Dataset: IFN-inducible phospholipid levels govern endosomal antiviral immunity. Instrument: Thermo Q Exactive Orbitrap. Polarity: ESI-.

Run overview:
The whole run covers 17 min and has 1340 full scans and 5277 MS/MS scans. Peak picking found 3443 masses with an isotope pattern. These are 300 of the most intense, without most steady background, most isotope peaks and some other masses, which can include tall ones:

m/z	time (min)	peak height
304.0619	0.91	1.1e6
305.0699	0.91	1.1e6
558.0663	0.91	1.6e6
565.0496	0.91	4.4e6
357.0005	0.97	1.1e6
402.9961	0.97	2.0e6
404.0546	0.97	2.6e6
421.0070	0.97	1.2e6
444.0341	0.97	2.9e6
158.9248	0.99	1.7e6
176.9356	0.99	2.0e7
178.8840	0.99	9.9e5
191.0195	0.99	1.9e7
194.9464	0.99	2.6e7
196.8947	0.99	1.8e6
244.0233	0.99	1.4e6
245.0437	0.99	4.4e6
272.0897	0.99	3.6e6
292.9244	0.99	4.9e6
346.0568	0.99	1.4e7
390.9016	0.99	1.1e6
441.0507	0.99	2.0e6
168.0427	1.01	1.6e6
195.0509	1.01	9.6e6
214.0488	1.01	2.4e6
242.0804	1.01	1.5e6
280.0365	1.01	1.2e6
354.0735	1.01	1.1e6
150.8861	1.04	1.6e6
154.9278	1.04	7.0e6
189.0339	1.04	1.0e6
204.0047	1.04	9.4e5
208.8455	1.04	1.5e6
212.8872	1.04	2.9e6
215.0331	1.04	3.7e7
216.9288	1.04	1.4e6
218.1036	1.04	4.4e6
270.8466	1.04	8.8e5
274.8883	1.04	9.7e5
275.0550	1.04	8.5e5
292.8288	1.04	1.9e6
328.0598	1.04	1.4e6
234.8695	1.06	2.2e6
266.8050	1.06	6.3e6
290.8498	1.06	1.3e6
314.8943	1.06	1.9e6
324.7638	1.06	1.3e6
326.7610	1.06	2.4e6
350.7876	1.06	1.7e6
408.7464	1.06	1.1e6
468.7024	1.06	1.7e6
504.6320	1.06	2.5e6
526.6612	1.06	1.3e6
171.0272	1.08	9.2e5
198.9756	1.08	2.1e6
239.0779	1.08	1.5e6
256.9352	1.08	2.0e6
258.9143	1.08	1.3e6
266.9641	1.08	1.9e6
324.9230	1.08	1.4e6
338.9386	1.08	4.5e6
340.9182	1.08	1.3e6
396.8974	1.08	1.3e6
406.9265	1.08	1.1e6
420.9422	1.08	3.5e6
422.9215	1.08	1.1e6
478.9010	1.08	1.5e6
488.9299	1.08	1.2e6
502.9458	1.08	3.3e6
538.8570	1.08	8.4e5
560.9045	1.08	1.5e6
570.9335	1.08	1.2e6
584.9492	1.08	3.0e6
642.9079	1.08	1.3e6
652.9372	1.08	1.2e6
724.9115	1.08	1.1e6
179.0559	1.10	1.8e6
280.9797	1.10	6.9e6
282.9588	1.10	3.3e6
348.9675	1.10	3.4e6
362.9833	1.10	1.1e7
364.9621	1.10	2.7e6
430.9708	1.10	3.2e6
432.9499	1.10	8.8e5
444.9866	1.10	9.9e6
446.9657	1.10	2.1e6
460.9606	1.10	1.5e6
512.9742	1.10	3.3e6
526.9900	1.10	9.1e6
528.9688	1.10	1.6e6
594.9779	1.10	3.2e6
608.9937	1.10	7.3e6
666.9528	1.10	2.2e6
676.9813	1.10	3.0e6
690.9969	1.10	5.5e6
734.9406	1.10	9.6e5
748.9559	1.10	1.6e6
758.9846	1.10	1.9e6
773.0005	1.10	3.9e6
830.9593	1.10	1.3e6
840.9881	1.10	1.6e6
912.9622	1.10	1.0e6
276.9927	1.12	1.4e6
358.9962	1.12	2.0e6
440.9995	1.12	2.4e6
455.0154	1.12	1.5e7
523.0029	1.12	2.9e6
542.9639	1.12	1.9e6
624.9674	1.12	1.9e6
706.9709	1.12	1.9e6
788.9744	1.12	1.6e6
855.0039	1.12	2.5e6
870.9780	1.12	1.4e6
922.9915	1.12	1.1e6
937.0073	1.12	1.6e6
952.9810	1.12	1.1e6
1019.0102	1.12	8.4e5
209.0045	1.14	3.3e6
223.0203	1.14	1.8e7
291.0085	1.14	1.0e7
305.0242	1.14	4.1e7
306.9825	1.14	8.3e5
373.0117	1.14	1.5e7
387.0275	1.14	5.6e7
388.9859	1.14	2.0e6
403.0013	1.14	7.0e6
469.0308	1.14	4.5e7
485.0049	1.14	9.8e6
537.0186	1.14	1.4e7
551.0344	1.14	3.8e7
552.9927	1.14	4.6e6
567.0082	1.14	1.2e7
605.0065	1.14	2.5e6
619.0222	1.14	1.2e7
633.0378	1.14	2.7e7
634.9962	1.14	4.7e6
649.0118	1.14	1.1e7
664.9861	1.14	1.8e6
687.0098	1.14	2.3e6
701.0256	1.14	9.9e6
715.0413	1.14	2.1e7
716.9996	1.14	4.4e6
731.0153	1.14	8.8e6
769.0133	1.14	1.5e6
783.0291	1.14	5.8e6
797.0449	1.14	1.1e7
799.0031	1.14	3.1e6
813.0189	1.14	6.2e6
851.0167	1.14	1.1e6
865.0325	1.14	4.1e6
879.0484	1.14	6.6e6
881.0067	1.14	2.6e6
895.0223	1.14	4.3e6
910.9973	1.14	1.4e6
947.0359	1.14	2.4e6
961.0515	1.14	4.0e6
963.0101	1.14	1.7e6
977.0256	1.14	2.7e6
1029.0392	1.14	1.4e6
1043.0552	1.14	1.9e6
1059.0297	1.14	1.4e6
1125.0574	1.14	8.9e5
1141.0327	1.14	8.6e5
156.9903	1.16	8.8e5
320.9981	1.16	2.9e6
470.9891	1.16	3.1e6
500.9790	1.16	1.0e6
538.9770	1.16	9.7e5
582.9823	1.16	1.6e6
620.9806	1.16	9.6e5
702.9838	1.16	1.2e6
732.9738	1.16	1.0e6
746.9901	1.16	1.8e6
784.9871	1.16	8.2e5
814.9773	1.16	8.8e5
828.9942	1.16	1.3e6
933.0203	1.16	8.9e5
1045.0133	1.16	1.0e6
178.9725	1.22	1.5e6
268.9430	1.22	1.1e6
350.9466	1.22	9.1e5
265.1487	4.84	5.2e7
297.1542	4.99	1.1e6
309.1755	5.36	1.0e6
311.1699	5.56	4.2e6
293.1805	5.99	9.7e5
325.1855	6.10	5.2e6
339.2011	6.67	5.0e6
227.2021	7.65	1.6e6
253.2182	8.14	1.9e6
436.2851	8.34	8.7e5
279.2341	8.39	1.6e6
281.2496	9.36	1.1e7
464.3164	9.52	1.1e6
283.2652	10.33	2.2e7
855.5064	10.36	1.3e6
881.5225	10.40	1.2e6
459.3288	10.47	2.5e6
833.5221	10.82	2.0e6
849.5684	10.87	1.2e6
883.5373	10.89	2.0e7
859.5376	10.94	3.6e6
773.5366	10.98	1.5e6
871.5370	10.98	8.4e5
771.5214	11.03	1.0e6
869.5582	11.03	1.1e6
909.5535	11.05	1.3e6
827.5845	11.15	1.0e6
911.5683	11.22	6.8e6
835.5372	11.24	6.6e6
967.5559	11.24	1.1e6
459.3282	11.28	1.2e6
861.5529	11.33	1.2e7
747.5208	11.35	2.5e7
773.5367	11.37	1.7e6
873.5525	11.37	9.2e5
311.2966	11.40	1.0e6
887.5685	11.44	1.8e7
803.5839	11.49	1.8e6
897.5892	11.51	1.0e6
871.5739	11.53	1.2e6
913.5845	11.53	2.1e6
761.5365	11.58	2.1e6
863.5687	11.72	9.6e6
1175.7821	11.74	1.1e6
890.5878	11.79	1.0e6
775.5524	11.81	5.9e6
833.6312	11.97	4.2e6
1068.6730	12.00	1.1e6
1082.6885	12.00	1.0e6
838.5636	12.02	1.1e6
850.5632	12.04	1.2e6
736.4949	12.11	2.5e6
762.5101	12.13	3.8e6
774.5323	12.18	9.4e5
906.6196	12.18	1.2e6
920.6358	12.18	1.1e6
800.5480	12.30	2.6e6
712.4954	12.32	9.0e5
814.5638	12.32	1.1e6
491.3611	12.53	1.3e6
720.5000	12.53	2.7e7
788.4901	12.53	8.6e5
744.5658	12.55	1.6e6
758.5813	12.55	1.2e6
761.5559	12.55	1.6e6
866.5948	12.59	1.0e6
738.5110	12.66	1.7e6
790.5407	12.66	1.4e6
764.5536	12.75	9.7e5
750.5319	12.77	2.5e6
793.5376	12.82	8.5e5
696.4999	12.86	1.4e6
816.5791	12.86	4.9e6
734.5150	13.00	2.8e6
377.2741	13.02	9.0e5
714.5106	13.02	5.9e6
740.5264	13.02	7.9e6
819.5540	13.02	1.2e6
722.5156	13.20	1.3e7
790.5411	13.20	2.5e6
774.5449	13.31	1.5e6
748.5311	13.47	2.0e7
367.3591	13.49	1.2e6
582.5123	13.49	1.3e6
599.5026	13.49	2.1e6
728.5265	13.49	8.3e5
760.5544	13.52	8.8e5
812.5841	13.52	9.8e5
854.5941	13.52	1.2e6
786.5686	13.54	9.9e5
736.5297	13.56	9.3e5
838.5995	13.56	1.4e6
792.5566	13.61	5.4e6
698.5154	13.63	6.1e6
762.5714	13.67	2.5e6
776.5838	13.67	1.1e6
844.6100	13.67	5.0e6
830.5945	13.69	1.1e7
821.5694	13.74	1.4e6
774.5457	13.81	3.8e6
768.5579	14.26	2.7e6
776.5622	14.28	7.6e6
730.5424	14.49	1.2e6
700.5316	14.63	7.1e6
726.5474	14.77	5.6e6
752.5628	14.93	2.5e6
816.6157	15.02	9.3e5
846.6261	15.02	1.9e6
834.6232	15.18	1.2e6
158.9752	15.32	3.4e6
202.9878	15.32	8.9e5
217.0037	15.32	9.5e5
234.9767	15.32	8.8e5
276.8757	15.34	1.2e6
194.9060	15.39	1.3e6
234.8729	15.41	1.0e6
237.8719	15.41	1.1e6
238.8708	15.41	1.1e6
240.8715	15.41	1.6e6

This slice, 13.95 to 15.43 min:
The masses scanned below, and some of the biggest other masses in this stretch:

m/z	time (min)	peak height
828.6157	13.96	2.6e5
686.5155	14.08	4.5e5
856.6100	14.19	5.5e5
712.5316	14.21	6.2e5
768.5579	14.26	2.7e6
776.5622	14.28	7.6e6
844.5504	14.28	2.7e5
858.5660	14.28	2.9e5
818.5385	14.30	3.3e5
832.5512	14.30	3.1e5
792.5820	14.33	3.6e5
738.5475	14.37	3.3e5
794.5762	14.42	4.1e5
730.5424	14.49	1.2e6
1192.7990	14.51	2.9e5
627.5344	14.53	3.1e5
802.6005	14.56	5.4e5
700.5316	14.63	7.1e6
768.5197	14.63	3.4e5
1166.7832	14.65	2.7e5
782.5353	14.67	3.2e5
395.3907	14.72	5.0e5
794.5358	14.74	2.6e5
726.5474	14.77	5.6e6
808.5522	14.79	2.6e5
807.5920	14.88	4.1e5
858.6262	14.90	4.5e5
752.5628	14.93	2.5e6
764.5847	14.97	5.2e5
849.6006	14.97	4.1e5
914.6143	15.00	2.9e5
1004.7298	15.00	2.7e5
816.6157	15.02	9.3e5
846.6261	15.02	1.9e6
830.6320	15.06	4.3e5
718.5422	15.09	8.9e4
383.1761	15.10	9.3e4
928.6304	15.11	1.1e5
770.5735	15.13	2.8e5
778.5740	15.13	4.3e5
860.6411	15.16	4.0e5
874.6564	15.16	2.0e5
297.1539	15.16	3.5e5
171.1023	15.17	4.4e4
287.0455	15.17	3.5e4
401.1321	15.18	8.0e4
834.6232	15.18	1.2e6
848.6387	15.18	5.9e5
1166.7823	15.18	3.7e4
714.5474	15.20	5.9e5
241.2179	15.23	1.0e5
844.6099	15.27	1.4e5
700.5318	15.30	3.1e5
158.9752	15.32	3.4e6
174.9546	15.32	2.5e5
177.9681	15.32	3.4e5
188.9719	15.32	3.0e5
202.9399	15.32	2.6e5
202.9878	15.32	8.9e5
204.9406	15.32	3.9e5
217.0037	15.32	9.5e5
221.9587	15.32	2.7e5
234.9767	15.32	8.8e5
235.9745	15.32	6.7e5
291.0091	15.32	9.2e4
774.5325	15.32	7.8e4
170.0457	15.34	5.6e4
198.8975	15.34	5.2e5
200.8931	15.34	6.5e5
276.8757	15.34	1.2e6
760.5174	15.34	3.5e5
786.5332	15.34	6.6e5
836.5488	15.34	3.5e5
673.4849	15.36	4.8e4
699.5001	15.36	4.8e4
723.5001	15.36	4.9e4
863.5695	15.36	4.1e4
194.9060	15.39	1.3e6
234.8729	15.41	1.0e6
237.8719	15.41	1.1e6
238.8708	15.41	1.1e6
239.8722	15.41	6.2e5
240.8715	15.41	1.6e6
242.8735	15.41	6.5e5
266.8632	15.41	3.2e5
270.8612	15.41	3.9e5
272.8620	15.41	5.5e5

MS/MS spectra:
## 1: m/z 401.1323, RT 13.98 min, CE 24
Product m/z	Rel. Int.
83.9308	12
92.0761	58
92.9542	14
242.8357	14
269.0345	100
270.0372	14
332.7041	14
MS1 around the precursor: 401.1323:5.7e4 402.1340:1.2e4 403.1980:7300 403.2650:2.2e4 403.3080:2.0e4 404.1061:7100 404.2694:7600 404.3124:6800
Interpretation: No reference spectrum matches. Ranked ion formulas (unconfirmed): C17H26N2O5PS-, score 0.22.

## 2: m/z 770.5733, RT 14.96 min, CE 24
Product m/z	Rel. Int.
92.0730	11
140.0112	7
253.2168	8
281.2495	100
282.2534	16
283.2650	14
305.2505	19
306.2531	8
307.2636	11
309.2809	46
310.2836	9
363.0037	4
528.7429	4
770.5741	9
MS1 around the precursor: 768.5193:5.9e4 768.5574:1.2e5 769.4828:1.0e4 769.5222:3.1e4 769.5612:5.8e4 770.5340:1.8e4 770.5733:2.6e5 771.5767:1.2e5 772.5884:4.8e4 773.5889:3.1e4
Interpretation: Peaks explained: 309.2809 C20H37O2-, 281.2495 C18H33O2-. The fragments point to phosphatidylethanolamine: PE 18:1_20:1, C43H82NO8P, [M-H]-. Double-bond positions are not determined.

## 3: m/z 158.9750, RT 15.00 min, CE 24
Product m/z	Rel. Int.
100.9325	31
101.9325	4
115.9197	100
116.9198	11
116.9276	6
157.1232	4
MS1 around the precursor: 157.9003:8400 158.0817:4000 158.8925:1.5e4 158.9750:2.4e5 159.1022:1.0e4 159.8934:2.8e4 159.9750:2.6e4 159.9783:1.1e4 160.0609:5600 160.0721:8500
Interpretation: Reads as inorganic or metal-containing ion.

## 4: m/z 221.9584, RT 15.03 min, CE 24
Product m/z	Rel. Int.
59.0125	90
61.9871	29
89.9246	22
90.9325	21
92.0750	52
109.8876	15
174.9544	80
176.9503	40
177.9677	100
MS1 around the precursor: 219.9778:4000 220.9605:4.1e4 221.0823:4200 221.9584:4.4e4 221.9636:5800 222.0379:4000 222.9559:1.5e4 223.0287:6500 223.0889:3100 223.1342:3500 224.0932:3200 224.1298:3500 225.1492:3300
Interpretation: Reads as inorganic or metal-containing ion.

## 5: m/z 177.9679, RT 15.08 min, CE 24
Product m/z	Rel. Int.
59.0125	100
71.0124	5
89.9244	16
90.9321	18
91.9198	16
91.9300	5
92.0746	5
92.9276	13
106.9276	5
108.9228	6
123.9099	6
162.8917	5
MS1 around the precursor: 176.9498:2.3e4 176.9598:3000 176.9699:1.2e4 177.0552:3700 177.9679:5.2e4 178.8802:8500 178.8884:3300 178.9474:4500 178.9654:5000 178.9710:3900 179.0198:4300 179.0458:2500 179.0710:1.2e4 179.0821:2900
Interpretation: Reads as inorganic or metal-containing ion.

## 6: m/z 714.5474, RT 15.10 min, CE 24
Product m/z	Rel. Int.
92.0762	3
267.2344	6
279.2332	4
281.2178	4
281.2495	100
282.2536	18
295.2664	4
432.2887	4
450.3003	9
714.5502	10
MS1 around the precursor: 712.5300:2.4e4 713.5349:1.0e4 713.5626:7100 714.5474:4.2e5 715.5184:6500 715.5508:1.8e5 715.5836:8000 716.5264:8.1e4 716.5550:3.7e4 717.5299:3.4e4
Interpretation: Peaks explained: 450.3003 C22H45NO6P-, 432.2887 C22H43NO5P-, 281.2495 C18H33O2-, 267.2344 C17H31O2-. Ion C40H77NO7P-, likely [M-H]- of C40H78NO7P; structure open.

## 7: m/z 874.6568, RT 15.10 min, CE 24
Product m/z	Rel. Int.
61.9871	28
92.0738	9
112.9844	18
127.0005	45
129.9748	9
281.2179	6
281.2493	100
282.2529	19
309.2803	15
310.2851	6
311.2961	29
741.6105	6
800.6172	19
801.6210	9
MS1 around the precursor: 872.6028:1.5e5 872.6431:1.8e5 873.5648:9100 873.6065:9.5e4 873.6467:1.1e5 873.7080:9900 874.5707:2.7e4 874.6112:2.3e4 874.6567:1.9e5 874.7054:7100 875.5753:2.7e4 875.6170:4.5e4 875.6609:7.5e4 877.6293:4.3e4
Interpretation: Fragment formulas: 800.6172 C45H87NO8P-, 311.2961 C20H39O2-, 309.2803 C20H37O2-, 281.2493 C18H33O2-. PC 18:1_20:0, C46H90NO8P, [M+CH3COO]-; phosphatidylcholine by its class-specific fragments.

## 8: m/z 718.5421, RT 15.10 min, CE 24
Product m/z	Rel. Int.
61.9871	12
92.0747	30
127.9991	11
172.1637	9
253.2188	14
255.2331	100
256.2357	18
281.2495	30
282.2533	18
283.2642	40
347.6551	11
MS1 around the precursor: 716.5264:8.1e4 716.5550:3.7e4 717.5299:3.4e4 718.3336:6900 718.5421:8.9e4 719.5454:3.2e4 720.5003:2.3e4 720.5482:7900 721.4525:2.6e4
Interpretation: Fragments: 283.2642 C18H35O2-, 255.2331 C16H31O2-. Composition C39H77NO8P-; not identified further.

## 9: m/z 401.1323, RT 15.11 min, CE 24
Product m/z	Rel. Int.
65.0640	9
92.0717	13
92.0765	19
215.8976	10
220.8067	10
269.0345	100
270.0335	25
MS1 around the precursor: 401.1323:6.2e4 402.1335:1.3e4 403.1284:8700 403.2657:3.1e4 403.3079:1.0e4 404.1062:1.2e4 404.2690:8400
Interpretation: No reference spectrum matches. Ranked ion formulas (unconfirmed): C17H26N2O5PS-, score 0.12.

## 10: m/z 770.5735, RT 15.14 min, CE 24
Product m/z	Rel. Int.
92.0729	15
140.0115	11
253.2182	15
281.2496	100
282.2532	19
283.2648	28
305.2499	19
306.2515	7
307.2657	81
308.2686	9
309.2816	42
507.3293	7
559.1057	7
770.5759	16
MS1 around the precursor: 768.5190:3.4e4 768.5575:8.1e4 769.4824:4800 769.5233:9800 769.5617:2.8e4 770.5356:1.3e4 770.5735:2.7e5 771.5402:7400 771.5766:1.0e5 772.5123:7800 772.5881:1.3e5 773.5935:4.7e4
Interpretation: Peaks explained: 307.2657 C20H35O2-, 305.2499 C20H33O2-, 283.2648 C18H35O2-, 281.2496 C18H33O2-, 253.2182 C16H29O2-, 140.0115 C2H7NO4P-. Level 3: PE 38:2 | C43H82NO8P | [M-H]-. Only the total of carbons and double bonds is known.

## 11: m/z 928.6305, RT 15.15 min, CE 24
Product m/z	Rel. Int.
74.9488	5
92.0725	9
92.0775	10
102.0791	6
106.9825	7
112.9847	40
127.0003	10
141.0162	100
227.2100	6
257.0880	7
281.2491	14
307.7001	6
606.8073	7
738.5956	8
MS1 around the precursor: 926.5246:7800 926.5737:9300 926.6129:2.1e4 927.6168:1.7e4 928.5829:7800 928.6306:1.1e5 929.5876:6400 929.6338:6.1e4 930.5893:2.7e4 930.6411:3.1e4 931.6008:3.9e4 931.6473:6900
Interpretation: Comes out with scan 7, and the two masses fit one molecule, C46H90NO8P, as [M+CH3COO]- there and [M+CF3COO]- here. Going by this scan only: Best ion formula, uncertain: C48H92NNaO12P-. Another ion of the same compound would help confirm this.

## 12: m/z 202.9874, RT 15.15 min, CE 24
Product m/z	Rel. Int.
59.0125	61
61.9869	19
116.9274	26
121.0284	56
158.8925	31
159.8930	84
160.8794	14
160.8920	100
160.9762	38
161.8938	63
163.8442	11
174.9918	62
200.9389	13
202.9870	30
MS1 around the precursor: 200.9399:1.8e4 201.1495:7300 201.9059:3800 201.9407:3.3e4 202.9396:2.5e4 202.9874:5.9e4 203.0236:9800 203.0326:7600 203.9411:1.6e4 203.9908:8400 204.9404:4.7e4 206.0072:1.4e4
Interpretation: Reads as inorganic or metal-containing ion.

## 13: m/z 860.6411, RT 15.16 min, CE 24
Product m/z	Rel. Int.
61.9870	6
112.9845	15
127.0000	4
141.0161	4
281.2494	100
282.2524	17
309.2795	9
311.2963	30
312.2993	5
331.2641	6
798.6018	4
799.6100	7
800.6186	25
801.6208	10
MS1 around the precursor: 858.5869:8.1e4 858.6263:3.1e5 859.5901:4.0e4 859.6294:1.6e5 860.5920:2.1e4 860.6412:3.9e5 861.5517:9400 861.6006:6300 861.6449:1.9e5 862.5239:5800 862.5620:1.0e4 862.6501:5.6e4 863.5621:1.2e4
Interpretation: Appears at about the same time as scan 7, and together they fit one molecule, C46H90NO8P, as [M+CH3COO]- there and [M+HCOO]- here. Level 3: PC 18:1_20:0 | C46H90NO8P | [M+HCOO]-.

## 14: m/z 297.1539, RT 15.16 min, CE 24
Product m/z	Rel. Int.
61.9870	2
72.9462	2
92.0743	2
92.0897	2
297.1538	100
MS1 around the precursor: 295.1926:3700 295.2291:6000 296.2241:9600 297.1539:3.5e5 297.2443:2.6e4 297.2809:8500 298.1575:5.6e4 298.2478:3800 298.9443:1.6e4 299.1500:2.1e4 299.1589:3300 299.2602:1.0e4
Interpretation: Composition C16H25O3S-; not identified further. A better scan would help confirm this.

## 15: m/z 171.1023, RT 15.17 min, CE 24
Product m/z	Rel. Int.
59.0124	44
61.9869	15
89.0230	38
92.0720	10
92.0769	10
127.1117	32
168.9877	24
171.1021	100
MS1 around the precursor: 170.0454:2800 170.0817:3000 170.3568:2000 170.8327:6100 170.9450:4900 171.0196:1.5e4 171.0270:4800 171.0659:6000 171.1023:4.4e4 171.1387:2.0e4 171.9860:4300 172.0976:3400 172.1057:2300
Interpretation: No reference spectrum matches. No formula scored well. Losses from the precursor: CO2 to 127.1117. The spectrum may be mixed.

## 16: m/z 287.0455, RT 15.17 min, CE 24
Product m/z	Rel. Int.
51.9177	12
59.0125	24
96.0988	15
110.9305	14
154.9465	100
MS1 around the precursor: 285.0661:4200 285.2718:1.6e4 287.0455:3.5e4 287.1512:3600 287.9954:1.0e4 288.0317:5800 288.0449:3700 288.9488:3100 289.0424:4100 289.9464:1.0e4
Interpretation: Reads as inorganic or metal-containing ion.

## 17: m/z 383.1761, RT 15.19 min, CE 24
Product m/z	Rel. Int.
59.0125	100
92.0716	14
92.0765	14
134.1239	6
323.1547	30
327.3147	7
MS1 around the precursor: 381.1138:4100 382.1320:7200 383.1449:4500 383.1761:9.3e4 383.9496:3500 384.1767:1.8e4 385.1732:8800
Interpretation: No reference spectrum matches. No formula scored well. Losses from the precursor: C2H4O2 to 323.1547.

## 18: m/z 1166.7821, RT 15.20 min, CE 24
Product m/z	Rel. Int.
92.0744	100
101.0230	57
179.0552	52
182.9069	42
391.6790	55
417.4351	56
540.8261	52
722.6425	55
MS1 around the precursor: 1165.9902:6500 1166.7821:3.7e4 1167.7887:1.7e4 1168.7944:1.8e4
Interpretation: Best ion formula, uncertain: C60H112NO20-. Much of the strong signal is not assigned to this ion.

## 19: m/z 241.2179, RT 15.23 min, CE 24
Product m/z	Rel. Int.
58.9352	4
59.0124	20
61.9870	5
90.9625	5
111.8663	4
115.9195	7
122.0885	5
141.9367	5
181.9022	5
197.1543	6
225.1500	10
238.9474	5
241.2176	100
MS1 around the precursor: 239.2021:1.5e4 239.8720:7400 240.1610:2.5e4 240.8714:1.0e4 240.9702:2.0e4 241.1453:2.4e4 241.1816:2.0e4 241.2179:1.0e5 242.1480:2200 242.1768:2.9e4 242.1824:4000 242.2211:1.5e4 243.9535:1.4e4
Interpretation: Composition C15H29O2-; not identified further. May be an in-source fragment.

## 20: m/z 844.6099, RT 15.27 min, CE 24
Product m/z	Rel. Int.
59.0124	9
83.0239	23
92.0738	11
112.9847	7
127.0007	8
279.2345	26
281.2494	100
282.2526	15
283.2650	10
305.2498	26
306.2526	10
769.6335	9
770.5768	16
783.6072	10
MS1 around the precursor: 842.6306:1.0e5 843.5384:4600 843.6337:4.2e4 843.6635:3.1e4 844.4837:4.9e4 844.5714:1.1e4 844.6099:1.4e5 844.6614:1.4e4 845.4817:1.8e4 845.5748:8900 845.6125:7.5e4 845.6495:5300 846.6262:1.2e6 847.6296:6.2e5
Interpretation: Assigned ions: 305.2498 C20H33O2-, 283.2650 C18H35O2-, 281.2494 C18H33O2-, 279.2345 C18H31O2-. Ion C46H87NO10P-, likely [M+CH3COO]- of C44H84NO8P; structure open.

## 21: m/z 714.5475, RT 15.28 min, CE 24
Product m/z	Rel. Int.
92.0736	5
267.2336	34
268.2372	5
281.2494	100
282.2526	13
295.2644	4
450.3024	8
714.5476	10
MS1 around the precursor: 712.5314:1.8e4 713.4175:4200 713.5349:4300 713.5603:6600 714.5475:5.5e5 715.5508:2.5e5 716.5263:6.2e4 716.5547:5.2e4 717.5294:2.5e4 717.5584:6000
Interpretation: Assigned ions: 295.2644 C19H35O2-, 281.2494 C18H33O2-, 267.2336 C17H31O2-. Ion C40H77NO7P-, likely [M-H]- of C40H78NO7P; structure open. Likely class: Glycerophospholipids.

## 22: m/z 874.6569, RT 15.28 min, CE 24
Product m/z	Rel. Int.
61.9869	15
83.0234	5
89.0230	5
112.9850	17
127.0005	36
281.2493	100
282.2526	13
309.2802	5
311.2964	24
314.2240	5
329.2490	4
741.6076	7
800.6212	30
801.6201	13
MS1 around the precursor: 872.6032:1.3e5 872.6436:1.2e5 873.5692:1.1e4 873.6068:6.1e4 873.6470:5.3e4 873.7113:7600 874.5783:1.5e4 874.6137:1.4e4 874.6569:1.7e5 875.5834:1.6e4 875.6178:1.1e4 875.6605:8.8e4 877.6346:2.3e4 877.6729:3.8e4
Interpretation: Assigned product ions: 800.6212 C45H87NO8P-, 311.2964 C20H39O2-, 281.2493 C18H33O2-. PC 18:1_20:0, C46H90NO8P, [M+CH3COO]-; phosphatidylcholine by its class-specific fragments.

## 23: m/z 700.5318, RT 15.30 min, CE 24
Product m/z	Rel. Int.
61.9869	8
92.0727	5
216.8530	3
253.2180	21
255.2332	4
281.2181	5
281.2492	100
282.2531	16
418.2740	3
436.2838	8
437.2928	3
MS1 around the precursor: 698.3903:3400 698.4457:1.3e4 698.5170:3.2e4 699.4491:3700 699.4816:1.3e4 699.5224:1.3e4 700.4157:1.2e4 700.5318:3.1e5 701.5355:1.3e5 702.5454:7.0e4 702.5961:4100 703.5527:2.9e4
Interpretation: Peaks explained: 281.2492 C18H33O2-, 253.2180 C16H29O2-. Ion C39H75NO7P-, likely [M-H]- of C39H76NO7P; structure open.

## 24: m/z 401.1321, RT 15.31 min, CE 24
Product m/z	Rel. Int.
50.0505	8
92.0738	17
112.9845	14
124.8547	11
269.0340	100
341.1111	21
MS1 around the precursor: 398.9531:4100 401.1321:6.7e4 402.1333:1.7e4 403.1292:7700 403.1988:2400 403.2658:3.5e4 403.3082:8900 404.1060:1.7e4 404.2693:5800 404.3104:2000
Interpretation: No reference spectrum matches. Ranked ion formulas (unconfirmed): C17H26N2O5PS-, score 0.12. Losses from the precursor: C2H4O2 to 341.1111.

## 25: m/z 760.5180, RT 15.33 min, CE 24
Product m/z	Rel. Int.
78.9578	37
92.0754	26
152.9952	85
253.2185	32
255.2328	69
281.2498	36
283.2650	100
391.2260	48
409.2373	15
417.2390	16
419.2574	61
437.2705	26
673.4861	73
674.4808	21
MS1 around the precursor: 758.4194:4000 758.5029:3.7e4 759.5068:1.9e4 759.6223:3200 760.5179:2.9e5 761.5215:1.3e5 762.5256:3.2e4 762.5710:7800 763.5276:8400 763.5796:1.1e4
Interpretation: Assigned product ions: 283.2650 C18H35O2-, 255.2328 C16H31O2-, 152.9952 C3H6O5P-. Level 3: PS 34:1 | C40H76NO10P | [M-H]-. Only the total of carbons and double bonds is known.

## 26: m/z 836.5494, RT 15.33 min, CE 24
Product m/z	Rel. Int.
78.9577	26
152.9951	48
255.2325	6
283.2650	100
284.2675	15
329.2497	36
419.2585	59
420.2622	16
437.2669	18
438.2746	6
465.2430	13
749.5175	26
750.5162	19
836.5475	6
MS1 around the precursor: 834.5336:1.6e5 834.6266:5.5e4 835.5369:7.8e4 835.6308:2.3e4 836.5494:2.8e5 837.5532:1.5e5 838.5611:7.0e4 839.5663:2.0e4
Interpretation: The fragments point to phosphatidylserine: PS 18:0_22:5, C46H80NO10P, [M-H]-.

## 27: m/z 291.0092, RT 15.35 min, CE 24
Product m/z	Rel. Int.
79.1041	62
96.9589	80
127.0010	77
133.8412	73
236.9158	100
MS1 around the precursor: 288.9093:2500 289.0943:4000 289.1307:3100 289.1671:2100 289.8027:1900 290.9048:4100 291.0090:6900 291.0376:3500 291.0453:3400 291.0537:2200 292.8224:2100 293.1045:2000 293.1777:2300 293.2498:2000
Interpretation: Reads as inorganic or metal-containing ion. The spectrum may be mixed.

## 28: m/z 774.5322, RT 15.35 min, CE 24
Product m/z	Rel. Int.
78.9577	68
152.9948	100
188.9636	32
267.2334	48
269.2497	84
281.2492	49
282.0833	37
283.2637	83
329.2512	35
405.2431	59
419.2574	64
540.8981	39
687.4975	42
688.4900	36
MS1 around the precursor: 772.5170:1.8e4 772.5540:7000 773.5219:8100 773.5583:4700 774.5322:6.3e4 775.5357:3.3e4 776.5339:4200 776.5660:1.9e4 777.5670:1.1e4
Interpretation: Fragment formulas: 419.2574 C21H40O6P-, 269.2497 C17H33O2-. Lipid: PS 35:1 (C41H78NO10P, [M-H]-).

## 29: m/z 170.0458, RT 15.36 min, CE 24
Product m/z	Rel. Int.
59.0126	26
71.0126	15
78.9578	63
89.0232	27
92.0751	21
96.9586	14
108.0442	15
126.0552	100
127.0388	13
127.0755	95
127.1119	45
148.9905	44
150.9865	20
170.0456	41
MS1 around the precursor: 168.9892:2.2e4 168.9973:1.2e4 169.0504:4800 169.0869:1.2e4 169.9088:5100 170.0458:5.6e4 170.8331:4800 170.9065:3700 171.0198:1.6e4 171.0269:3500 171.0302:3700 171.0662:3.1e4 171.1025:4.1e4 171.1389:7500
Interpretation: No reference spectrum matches. No formula scored well. Losses from the precursor: HNCO to 127.0388, CO2 to 126.0552.

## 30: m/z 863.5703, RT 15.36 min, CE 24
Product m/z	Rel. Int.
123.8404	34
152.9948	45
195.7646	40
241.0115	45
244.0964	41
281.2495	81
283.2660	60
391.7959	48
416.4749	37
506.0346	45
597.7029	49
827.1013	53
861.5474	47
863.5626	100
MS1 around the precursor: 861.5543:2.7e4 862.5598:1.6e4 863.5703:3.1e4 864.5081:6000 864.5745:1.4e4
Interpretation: Peaks explained: 281.2495 C18H33O2-, 241.0115 C6H10O8P-. Fragments are those of a phosphatidylinositol. Mass fits PI 18:0_18:1, C45H85O13P, as [M-H]-.

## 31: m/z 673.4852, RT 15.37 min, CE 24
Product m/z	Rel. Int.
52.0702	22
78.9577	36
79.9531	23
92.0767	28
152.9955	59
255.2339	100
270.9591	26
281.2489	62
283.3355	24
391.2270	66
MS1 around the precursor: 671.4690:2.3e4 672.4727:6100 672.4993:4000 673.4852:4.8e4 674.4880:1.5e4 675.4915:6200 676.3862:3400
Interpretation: Assigned product ions: 391.2270 C19H36O6P-, 255.2339 C16H31O2-. Fragments are those of a phosphatidic acid. Mass fits PA 16:0_18:1, C37H71O8P, as [M-H]-. Chain lengths come from the fragments; sn-positions and double-bond positions are open.

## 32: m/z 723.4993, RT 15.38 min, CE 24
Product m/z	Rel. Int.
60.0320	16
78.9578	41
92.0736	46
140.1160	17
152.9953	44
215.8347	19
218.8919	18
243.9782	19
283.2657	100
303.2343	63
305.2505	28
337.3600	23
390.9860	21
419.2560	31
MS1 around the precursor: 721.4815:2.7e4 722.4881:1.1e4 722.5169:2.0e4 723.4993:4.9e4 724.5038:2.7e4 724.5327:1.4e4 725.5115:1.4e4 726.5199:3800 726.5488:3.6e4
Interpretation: Assigned ions: 303.2343 C20H31O2-, 283.2657 C18H35O2-, 152.9953 C3H6O5P-. Level 3: PA 18:0_20:4 | C41H73O8P | [M-H]-. Double-bond positions are not determined.

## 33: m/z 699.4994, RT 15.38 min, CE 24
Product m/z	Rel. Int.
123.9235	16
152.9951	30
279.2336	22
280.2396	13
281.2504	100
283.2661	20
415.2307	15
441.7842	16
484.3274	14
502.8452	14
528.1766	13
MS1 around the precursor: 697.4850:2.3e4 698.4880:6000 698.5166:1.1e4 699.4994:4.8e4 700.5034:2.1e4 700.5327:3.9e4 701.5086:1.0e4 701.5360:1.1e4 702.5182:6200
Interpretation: Assigned ions: 279.2336 C18H31O2-, 152.9951 C3H6O5P-. PA 18:1_18:1, C39H73O8P, [M-H]-; phosphatidic acid by its class-specific fragments.

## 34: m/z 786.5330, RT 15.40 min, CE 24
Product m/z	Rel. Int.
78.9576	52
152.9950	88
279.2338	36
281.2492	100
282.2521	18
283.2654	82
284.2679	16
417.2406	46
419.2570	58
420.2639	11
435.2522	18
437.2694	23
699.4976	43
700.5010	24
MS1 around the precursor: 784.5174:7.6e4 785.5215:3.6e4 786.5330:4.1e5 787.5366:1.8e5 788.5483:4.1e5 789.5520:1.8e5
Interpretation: Fragment formulas: 419.2570 C21H40O6P-, 283.2654 C18H35O2-, 281.2492 C18H33O2-. Fragments are those of a phosphatidylserine. Mass fits PS 36:2, C42H78NO10P, as [M-H]-.

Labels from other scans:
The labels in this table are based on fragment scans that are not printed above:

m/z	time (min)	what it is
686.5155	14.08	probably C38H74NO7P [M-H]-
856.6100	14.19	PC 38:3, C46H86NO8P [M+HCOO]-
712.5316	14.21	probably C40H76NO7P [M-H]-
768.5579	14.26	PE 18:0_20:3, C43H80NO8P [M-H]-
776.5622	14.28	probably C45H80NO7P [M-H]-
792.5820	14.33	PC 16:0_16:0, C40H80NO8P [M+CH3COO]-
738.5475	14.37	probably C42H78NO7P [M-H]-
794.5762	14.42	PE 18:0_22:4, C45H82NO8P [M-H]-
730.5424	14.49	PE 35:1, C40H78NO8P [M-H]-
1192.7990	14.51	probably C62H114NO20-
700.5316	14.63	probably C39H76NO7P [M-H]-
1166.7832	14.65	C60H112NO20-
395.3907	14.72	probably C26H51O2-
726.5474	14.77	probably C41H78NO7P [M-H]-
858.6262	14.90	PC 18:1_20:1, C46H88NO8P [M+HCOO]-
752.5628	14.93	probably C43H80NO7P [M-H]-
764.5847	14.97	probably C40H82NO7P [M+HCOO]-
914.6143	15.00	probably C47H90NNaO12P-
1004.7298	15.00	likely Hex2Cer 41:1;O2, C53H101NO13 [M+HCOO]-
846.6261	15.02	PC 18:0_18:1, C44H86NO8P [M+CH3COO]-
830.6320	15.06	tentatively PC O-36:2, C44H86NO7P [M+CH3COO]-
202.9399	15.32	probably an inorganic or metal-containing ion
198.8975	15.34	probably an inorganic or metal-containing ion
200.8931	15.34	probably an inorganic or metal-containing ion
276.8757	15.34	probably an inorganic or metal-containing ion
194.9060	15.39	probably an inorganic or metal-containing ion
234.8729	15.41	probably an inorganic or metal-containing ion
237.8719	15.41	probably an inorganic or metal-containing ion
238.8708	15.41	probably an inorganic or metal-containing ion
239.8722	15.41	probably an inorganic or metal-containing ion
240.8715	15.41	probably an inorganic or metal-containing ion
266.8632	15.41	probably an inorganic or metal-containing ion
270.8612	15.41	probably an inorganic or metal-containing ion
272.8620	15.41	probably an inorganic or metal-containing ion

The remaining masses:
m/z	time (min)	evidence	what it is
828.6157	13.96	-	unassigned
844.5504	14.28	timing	probably [M-H+HCOONa]- of the molecule that gives 776.5622 (C45H80NO7P)
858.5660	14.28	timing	probably [M-H+CH3COONa]- of the molecule that gives 776.5622 (C45H80NO7P)
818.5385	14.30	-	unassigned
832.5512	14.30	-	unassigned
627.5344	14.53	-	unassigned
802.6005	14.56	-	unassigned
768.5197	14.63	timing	probably [M-H+HCOONa]- of the molecule that gives 700.5316 (C39H76NO7P)
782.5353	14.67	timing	probably [M-H+CH3COONa]- of the molecule that gives 700.5316 (C39H76NO7P)
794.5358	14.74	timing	probably [M-H+HCOONa]- of the molecule that gives 726.5474 (C41H78NO7P)
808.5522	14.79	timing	probably [M-H+CH3COONa]- of the molecule that gives 726.5474 (C41H78NO7P)
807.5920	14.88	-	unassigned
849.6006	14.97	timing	probably [M+NO3]- of the molecule that gives 846.6261 (PC 18:0_18:1)
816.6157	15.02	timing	probably [M+HCOO]- of the molecule that gives 830.6320 (tentatively PC O-36:2)
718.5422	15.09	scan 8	C39H77NO8P-
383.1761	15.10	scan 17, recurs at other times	unassigned (perhaps background, or a peak's tail)
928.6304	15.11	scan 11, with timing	probably [M+HCOO+HCOONa]- of the molecule that gives 860.6411 (PC 18:1_20:0)
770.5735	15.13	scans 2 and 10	PE 18:1_20:1, C43H82NO8P [M-H]-
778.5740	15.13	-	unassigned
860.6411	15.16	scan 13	PC 18:1_20:0, C46H90NO8P [M+HCOO]-
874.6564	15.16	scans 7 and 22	PC 18:1_20:0, C46H90NO8P [M+CH3COO]-
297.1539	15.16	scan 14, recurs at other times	probably C16H25O3S- (perhaps background, or a peak's tail)
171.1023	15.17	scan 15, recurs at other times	unassigned (perhaps background, or a peak's tail)
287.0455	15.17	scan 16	probably an inorganic or metal-containing ion
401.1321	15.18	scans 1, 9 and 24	unassigned
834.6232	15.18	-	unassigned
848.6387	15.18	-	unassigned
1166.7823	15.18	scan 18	tentatively C60H112NO20- (the spectrum may be mixed)
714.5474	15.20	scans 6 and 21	probably C40H78NO7P [M-H]-
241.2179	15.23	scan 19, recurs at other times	probably C15H29O2- (perhaps background, or a peak's tail)
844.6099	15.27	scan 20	probably C44H84NO8P [M+CH3COO]-
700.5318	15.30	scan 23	probably C39H76NO7P [M-H]-
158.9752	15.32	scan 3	probably an inorganic or metal-containing ion
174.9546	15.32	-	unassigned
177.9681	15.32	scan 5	probably an inorganic or metal-containing ion
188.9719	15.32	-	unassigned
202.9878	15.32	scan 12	probably an inorganic or metal-containing ion
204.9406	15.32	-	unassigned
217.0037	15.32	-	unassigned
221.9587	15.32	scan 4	probably an inorganic or metal-containing ion
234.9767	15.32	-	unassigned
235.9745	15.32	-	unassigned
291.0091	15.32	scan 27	probably an inorganic or metal-containing ion
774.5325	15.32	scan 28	PS 35:1, C41H78NO10P [M-H]-
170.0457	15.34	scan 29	unassigned
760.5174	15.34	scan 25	PS 34:1, C40H76NO10P [M-H]-
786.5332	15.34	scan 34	PS 36:2, C42H78NO10P [M-H]-
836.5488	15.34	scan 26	PS 18:0_22:5, C46H80NO10P [M-H]-
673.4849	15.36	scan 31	PA 16:0_18:1, C37H71O8P [M-H]-
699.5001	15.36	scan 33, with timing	PA 18:1_18:1, C39H73O8P [M-H]-, though it may just be an in-source fragment of the molecule that gives 786.5332 (PS 36:2)
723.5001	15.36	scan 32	PA 18:0_20:4, C41H73O8P [M-H]-
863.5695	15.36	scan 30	PI 18:0_18:1, C45H85O13P [M-H]-
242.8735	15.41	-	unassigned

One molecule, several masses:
- At 14.28 min, 3 masses probably come from one molecule, C45H80NO7P: 776.5622 [M-H]-, 844.5504 [M-H+HCOONa]- and 858.5660 [M-H+CH3COONa]-.
- At 14.63 min, 3 masses probably come from one molecule, C39H76NO7P: 700.5316 [M-H]-, 768.5197 [M-H+HCOONa]- and 782.5353 [M-H+CH3COONa]-.
- At 14.77 min, 3 masses probably come from one molecule, C41H78NO7P: 726.5474 [M-H]-, 794.5358 [M-H+HCOONa]- and 808.5522 [M-H+CH3COONa]-.
- At 15.02 min, 2 masses probably come from one molecule, PC 18:0_18:1 (C44H86NO8P): 846.6261 [M+CH3COO]- and 849.6006 [M+NO3]-.
- At 15.06 min, 2 masses probably come from one molecule, tentatively PC O-36:2 (C44H86NO7P): 830.6320 [M+CH3COO]- and 816.6157 [M+HCOO]-.
- At 15.16 min, 2 masses probably come from one molecule, PC 18:1_20:0 (C46H90NO8P): 860.6411 [M+HCOO]- and 928.6304 [M+HCOO+HCOONa]-.